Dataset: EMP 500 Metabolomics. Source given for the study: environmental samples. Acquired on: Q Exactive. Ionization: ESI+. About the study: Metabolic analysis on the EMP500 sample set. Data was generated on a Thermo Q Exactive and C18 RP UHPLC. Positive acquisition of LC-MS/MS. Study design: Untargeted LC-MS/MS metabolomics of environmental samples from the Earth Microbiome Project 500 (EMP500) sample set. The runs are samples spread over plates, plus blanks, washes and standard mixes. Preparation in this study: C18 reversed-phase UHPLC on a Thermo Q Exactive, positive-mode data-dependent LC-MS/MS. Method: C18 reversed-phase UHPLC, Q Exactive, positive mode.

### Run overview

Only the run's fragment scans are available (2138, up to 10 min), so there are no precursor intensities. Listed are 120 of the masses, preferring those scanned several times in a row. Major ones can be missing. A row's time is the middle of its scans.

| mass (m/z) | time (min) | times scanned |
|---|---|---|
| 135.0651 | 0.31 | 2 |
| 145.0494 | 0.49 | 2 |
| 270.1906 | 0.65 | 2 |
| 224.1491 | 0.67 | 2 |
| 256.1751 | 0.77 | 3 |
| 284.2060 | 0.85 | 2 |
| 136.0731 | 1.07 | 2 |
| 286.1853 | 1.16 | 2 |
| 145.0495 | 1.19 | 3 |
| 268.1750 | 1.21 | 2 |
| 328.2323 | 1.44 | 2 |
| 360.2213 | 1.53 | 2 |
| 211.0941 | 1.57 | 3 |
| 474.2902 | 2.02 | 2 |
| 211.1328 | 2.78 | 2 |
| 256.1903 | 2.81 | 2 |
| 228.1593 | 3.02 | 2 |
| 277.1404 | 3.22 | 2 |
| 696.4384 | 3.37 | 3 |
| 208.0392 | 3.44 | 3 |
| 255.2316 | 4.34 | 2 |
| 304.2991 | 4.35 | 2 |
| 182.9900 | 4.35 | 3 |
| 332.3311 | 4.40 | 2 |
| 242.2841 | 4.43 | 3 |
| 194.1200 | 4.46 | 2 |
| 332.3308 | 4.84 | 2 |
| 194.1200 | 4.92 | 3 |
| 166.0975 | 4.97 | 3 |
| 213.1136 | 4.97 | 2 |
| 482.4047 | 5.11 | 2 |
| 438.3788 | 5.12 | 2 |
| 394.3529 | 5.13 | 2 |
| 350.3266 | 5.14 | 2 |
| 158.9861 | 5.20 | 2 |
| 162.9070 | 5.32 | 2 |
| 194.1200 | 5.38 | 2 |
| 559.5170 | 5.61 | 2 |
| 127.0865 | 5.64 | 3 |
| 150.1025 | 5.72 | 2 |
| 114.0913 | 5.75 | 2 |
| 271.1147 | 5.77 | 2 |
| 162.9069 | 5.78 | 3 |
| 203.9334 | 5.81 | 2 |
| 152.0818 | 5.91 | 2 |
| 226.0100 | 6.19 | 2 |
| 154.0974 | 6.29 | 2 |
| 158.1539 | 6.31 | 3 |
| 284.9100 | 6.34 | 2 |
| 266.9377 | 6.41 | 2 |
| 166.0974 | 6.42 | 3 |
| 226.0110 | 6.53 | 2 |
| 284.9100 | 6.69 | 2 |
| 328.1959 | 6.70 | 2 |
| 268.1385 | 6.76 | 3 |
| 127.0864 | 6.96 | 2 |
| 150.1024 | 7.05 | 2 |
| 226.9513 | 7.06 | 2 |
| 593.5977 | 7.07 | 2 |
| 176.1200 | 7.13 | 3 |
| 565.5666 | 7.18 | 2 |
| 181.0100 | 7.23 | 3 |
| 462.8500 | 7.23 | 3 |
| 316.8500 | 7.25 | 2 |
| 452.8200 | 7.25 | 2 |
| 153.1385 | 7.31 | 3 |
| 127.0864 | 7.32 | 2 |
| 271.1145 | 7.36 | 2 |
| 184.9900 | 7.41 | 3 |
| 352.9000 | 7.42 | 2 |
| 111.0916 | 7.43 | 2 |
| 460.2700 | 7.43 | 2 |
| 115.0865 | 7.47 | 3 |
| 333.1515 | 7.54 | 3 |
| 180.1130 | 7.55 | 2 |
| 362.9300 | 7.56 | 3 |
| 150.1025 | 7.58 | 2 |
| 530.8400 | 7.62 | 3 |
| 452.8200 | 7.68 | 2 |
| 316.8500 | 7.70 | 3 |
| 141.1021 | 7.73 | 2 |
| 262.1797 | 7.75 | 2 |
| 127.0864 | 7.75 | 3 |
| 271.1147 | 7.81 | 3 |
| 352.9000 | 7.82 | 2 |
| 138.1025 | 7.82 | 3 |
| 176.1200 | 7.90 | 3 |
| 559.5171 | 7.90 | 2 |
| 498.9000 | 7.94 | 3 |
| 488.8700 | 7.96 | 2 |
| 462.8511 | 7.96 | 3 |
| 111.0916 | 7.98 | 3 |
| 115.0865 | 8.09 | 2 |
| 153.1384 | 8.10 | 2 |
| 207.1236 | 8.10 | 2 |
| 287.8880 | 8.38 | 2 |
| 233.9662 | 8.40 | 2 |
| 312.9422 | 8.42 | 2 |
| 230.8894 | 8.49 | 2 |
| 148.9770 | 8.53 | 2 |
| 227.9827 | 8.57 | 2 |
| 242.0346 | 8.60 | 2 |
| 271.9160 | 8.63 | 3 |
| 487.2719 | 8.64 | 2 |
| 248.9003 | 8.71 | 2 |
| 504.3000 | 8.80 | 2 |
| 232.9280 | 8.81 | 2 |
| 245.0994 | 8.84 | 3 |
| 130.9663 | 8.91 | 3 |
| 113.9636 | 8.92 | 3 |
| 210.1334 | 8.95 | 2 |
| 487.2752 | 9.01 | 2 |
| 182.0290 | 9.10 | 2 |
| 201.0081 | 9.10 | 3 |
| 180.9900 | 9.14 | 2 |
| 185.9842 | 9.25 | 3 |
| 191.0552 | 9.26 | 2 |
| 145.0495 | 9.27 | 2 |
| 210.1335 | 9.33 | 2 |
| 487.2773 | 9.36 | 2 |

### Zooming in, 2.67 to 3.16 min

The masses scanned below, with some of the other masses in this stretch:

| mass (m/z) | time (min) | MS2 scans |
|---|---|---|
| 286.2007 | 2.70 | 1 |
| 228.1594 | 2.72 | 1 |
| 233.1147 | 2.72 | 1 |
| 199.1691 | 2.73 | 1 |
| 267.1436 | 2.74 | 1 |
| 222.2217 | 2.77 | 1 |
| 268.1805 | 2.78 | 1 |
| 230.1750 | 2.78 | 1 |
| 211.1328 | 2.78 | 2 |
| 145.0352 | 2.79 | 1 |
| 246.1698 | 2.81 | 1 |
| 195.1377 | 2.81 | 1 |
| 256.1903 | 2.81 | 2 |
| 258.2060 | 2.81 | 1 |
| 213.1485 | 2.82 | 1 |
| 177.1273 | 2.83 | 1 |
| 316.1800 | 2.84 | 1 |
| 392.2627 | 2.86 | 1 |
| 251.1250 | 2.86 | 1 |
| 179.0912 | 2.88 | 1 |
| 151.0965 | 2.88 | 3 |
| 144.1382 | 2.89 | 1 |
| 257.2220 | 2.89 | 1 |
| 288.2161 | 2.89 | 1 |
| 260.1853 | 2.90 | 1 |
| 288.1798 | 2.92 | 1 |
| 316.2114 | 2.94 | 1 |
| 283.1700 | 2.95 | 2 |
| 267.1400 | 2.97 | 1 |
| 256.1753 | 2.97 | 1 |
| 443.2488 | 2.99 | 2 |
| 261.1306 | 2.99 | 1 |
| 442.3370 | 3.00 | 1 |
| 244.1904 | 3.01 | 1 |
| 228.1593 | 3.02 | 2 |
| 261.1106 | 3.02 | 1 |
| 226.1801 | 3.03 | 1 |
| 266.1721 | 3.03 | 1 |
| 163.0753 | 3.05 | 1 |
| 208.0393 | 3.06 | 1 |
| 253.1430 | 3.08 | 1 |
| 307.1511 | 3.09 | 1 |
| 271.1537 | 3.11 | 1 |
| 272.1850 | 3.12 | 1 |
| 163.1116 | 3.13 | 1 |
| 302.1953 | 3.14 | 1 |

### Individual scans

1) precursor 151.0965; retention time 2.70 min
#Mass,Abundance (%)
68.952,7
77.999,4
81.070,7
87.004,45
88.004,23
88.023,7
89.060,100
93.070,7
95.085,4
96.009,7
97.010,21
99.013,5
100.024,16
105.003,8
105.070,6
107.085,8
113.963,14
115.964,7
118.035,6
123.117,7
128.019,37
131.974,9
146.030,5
Likely Triethylene glycol, OCCOCCOCCO (C6H14O4, [M+H]+). Much of the strong signal is not assigned to this ion.

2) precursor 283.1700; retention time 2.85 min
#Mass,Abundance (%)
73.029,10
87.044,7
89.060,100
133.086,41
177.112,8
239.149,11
Fragments with one fitting formula: 89.060 C4H9O2+, 87.044 C4H7O2+, 73.029 C3H5O2+. Possible markers: 89.060 (polyethylene glycol unit). No formula scored well. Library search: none.

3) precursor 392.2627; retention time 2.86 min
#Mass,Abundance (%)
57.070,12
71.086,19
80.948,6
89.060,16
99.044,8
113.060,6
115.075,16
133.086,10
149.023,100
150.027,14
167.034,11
Fragments with one fitting formula: 115.075 C6H11O2+, 99.044 C5H7O2+, 89.060 C4H9O2+, 71.086 C5H11+, 57.070 C4H9+. Possible markers: 89.060 (polyethylene glycol unit). No formula scored well. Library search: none.

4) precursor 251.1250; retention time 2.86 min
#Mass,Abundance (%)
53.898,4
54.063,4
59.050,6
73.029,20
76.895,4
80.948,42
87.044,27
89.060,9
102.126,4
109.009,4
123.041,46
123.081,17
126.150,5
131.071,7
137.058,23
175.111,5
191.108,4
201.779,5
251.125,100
Fragments: 137.058 C6H10NaO2+, 123.081 C8H11O+, 123.041 C5H8NaO2+, 89.060 C4H9O2+, 87.044 C4H7O2+, 73.029 C3H5O2+. Tentative composition C12H20NaO4+.

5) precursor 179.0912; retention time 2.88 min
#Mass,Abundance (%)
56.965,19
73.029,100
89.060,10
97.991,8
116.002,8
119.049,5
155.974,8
Tentative composition C7H15O5+.
Candidates for C7H14O5 [M+H]+, with the chance of each:
- 2-[2-(2-hydroxyethoxy)ethoxy]ethyl formate, O=COCCOCCOCCO (0.40)
- not listed (0.60)

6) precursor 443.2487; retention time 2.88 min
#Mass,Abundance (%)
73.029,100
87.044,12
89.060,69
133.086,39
C19H39O11+; most likely C19H38O11 as [M+H]+. No structure assigned.
Candidates for C19H38O11 [M+H]+, with the chance of each:
- O=COCCOCCOCCOCCOCCOCCOCCOCCOCCO (in silico) (0.17)
- O=C(O)CCOCCOCCOCCOCCOCCOCCOCCOCCO (0.05)
- not listed (0.78)

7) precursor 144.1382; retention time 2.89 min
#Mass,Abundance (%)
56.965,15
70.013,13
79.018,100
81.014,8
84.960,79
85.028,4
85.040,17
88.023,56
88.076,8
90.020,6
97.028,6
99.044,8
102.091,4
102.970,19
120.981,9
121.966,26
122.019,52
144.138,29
Tentative composition C8H18NO+. Much of the strong signal is not assigned to this ion.

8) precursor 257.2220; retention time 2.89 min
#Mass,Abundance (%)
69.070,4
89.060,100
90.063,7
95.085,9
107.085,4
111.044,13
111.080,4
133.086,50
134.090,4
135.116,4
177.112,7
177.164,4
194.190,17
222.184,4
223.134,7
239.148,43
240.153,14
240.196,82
Mass differences fit NH3 to 240.196. Tentative composition C14H29N2O2+.

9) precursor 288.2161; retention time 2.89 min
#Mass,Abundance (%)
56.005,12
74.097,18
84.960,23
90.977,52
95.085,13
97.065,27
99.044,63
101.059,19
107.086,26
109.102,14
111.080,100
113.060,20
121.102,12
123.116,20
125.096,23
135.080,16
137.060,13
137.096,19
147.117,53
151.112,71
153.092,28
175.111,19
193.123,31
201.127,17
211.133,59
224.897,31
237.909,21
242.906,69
C15H30NO4+; most likely C15H26O4 as [M+NH4]+. No structure assigned.

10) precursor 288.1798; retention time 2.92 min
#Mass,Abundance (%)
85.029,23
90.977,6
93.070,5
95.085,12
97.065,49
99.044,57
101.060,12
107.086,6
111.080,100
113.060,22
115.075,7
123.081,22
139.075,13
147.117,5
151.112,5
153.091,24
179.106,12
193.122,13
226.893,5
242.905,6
Fragments: 111.080 C7H11O+, 99.044 C5H7O2+, 97.065 C6H9O+. C14H26NO5+; most likely C14H22O5 as [M+NH4]+. No structure assigned.

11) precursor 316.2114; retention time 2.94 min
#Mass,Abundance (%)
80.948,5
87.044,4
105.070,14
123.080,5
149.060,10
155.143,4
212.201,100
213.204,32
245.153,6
Tentative composition C16H30NO5+. A better scan would help confirm this.

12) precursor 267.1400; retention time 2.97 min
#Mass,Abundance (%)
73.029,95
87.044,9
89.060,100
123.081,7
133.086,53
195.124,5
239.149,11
Fragments with one fitting formula: 123.081 C8H11O+, 89.060 C4H9O2+, 87.044 C4H7O2+, 73.029 C3H5O2+. Possible markers: 89.060 (polyethylene glycol unit). No formula scored well. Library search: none.

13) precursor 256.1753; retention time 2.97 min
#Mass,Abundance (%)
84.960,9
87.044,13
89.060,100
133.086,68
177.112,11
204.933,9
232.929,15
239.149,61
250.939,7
Mass differences fit NH3 to 239.149. Likely pentaethylene glycol, OCCOCCOCCOCCOCCO (C10H22O6, [M+NH4]+). Class: Organooxygen compounds.
Candidates for C10H22O6 [M+NH4]+, with the chance of each:
- pentaethylene glycol, OCCOCCOCCOCCOCCO (0.89)
- not listed (0.11)

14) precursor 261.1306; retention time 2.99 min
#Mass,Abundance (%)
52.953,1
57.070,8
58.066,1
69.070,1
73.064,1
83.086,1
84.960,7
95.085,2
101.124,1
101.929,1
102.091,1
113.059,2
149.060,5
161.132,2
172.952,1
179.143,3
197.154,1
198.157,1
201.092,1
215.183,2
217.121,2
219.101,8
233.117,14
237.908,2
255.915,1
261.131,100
Ion formula C10H22NaO6+; adduct and structure open. This ion alone may not settle the call.

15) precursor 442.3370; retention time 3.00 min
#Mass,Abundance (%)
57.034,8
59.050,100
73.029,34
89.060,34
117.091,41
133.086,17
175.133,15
Fragment formulas: 175.133 C9H19O3+, 117.091 C6H13O2+, 89.060 C4H9O2+, 73.029 C3H5O2+, 59.050 C3H7O+, 57.034 C3H5O+. [M+NH4]+ of C21H44O8; best candidate, uncertain: PPG (7), CC(O)COC(C)COC(C)COC(C)COC(C)COC(C)COC(C)CO. Class: Organooxygen compounds.
Candidates for C21H44O8 [M+NH4]+, with the chance of each:
- PPG (7), CC(O)COC(C)COC(C)COC(C)COC(C)COC(C)COC(C)CO (0.63)
- CC(O)COCC(C)OCC(C)OCC(C)OCC(C)OCC(C)OCC(C)O (0.06)
- not listed (0.31)

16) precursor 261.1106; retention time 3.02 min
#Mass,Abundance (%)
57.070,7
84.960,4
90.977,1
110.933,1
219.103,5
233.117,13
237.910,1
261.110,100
Mass differences fit CO to 233.117. Tentative composition C13H18NaO4+. A better scan would help confirm this.

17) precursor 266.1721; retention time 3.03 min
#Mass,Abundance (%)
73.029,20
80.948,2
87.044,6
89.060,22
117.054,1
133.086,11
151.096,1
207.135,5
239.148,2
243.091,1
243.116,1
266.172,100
Fragments with one fitting formula: 117.054 C5H9O3+, 89.060 C4H9O2+, 87.044 C4H7O2+, 73.029 C3H5O2+. Possible markers: 89.060 (polyethylene glycol unit). Ranked ion formulas (unconfirmed): C13H25NNaO3+ 0.08. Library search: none.

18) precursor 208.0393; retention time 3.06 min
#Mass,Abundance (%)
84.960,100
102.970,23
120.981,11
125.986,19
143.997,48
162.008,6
Reads as calcium adduct ion (CaC7H10N3O2+).

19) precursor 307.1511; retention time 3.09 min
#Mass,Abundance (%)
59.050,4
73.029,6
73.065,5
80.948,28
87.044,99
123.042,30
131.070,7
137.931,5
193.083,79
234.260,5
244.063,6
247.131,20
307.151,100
Mass differences fit C2H4O2 to 247.131. Tentative composition C15H24NaO5+.

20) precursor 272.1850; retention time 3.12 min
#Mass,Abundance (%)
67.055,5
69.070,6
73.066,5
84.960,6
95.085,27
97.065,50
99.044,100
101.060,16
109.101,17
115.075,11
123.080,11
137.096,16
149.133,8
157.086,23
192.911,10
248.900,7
Ion formula C14H26NO4+; adduct and structure open. Class: Carboxylic acids and derivatives. A better scan would help confirm this.

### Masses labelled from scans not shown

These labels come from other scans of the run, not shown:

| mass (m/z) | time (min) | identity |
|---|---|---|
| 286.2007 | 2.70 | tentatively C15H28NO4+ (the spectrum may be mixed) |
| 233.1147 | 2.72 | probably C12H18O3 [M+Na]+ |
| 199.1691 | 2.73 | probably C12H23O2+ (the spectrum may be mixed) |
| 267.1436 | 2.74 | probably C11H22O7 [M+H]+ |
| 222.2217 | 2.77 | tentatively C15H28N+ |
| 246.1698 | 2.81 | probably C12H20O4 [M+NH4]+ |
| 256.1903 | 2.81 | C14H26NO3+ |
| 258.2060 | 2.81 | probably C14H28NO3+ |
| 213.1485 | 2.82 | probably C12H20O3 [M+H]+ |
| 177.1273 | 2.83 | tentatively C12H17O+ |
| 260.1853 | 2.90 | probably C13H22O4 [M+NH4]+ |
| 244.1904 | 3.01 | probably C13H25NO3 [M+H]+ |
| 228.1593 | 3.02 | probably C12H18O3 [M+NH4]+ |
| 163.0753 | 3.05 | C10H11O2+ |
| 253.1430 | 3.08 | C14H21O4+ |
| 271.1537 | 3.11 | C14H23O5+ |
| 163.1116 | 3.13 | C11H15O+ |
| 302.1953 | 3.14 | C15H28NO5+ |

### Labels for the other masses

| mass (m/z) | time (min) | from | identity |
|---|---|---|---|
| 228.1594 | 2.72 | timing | probably [M+NH4]+ of the molecule that gives 233.1147 (C12H18O3) |
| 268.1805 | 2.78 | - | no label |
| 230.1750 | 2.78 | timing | probably [M+NH4]+ of the molecule that gives 213.1485 (C12H20O3) |
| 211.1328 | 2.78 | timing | probably [M+H]+ of the molecule that gives 233.1147 (C12H18O3) |
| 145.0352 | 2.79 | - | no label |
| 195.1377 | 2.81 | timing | probably [M+H-H2O]+ of the molecule that gives 213.1485 (C12H20O3) |
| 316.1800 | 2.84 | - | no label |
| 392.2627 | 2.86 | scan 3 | no label |
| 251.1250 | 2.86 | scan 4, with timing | probably [M+Na]+ of the molecule that gives 246.1698 (C12H20O4) |
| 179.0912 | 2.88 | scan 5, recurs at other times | tentatively C7H15O5+ (perhaps background, or a peak's tail) |
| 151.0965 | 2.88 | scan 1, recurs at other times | likely Triethylene glycol, C6H14O4 [M+H]+ (the spectrum may be mixed), usually a lab contaminant (perhaps background, or a peak's tail) |
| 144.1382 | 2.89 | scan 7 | tentatively C8H18NO+ (the spectrum may be mixed) |
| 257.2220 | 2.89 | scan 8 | tentatively C14H29N2O2+ |
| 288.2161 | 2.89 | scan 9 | probably C15H26O4 [M+NH4]+ |
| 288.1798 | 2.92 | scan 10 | probably C14H22O5 [M+NH4]+ |
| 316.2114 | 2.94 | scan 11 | tentatively C16H30NO5+ |
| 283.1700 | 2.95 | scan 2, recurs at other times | no label (perhaps background, or a peak's tail) |
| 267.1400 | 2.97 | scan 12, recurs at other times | no label (perhaps background, or a peak's tail) |
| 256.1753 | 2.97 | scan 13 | likely pentaethylene glycol, C10H22O6 [M+NH4]+, usually a lab contaminant |
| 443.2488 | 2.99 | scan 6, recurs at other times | probably C19H38O11 [M+H]+ (perhaps background, or a peak's tail) |
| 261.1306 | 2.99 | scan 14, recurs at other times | probably C10H22NaO6+ (perhaps background, or a peak's tail) |
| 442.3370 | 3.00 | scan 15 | tentatively PPG (7), C21H44O8 [M+NH4]+, usually a lab contaminant |
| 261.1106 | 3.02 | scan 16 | tentatively C13H18NaO4+ |
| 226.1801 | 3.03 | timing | probably [M+H-H2O]+ of the molecule that gives 244.1904 (C13H25NO3) |
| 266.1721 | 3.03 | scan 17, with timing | probably [M+Na]+ of the molecule that gives 244.1904 (C13H25NO3) |
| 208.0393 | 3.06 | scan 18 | probably a calcium adduct ion |
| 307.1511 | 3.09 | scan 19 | tentatively C15H24NaO5+ |
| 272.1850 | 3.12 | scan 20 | probably C14H26NO4+ |

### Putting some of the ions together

- At 2.72 min, 3 masses probably come from one molecule, C12H18O3: 233.1147 [M+Na]+, 211.1328 [M+H]+ and 228.1594 [M+NH4]+.
- At 2.81 min, 2 masses probably come from one molecule, C12H20O4: 246.1698 [M+NH4]+ and 251.1250 [M+Na]+.
- At 2.82 min, 3 masses probably come from one molecule, C12H20O3: 213.1485 [M+H]+, 230.1750 [M+NH4]+ and 195.1377 [M+H-H2O]+.
- At 3.01 min, 3 masses probably come from one molecule, C13H25NO3: 244.1904 [M+H]+, 266.1721 [M+Na]+ and 226.1801 [M+H-H2O]+.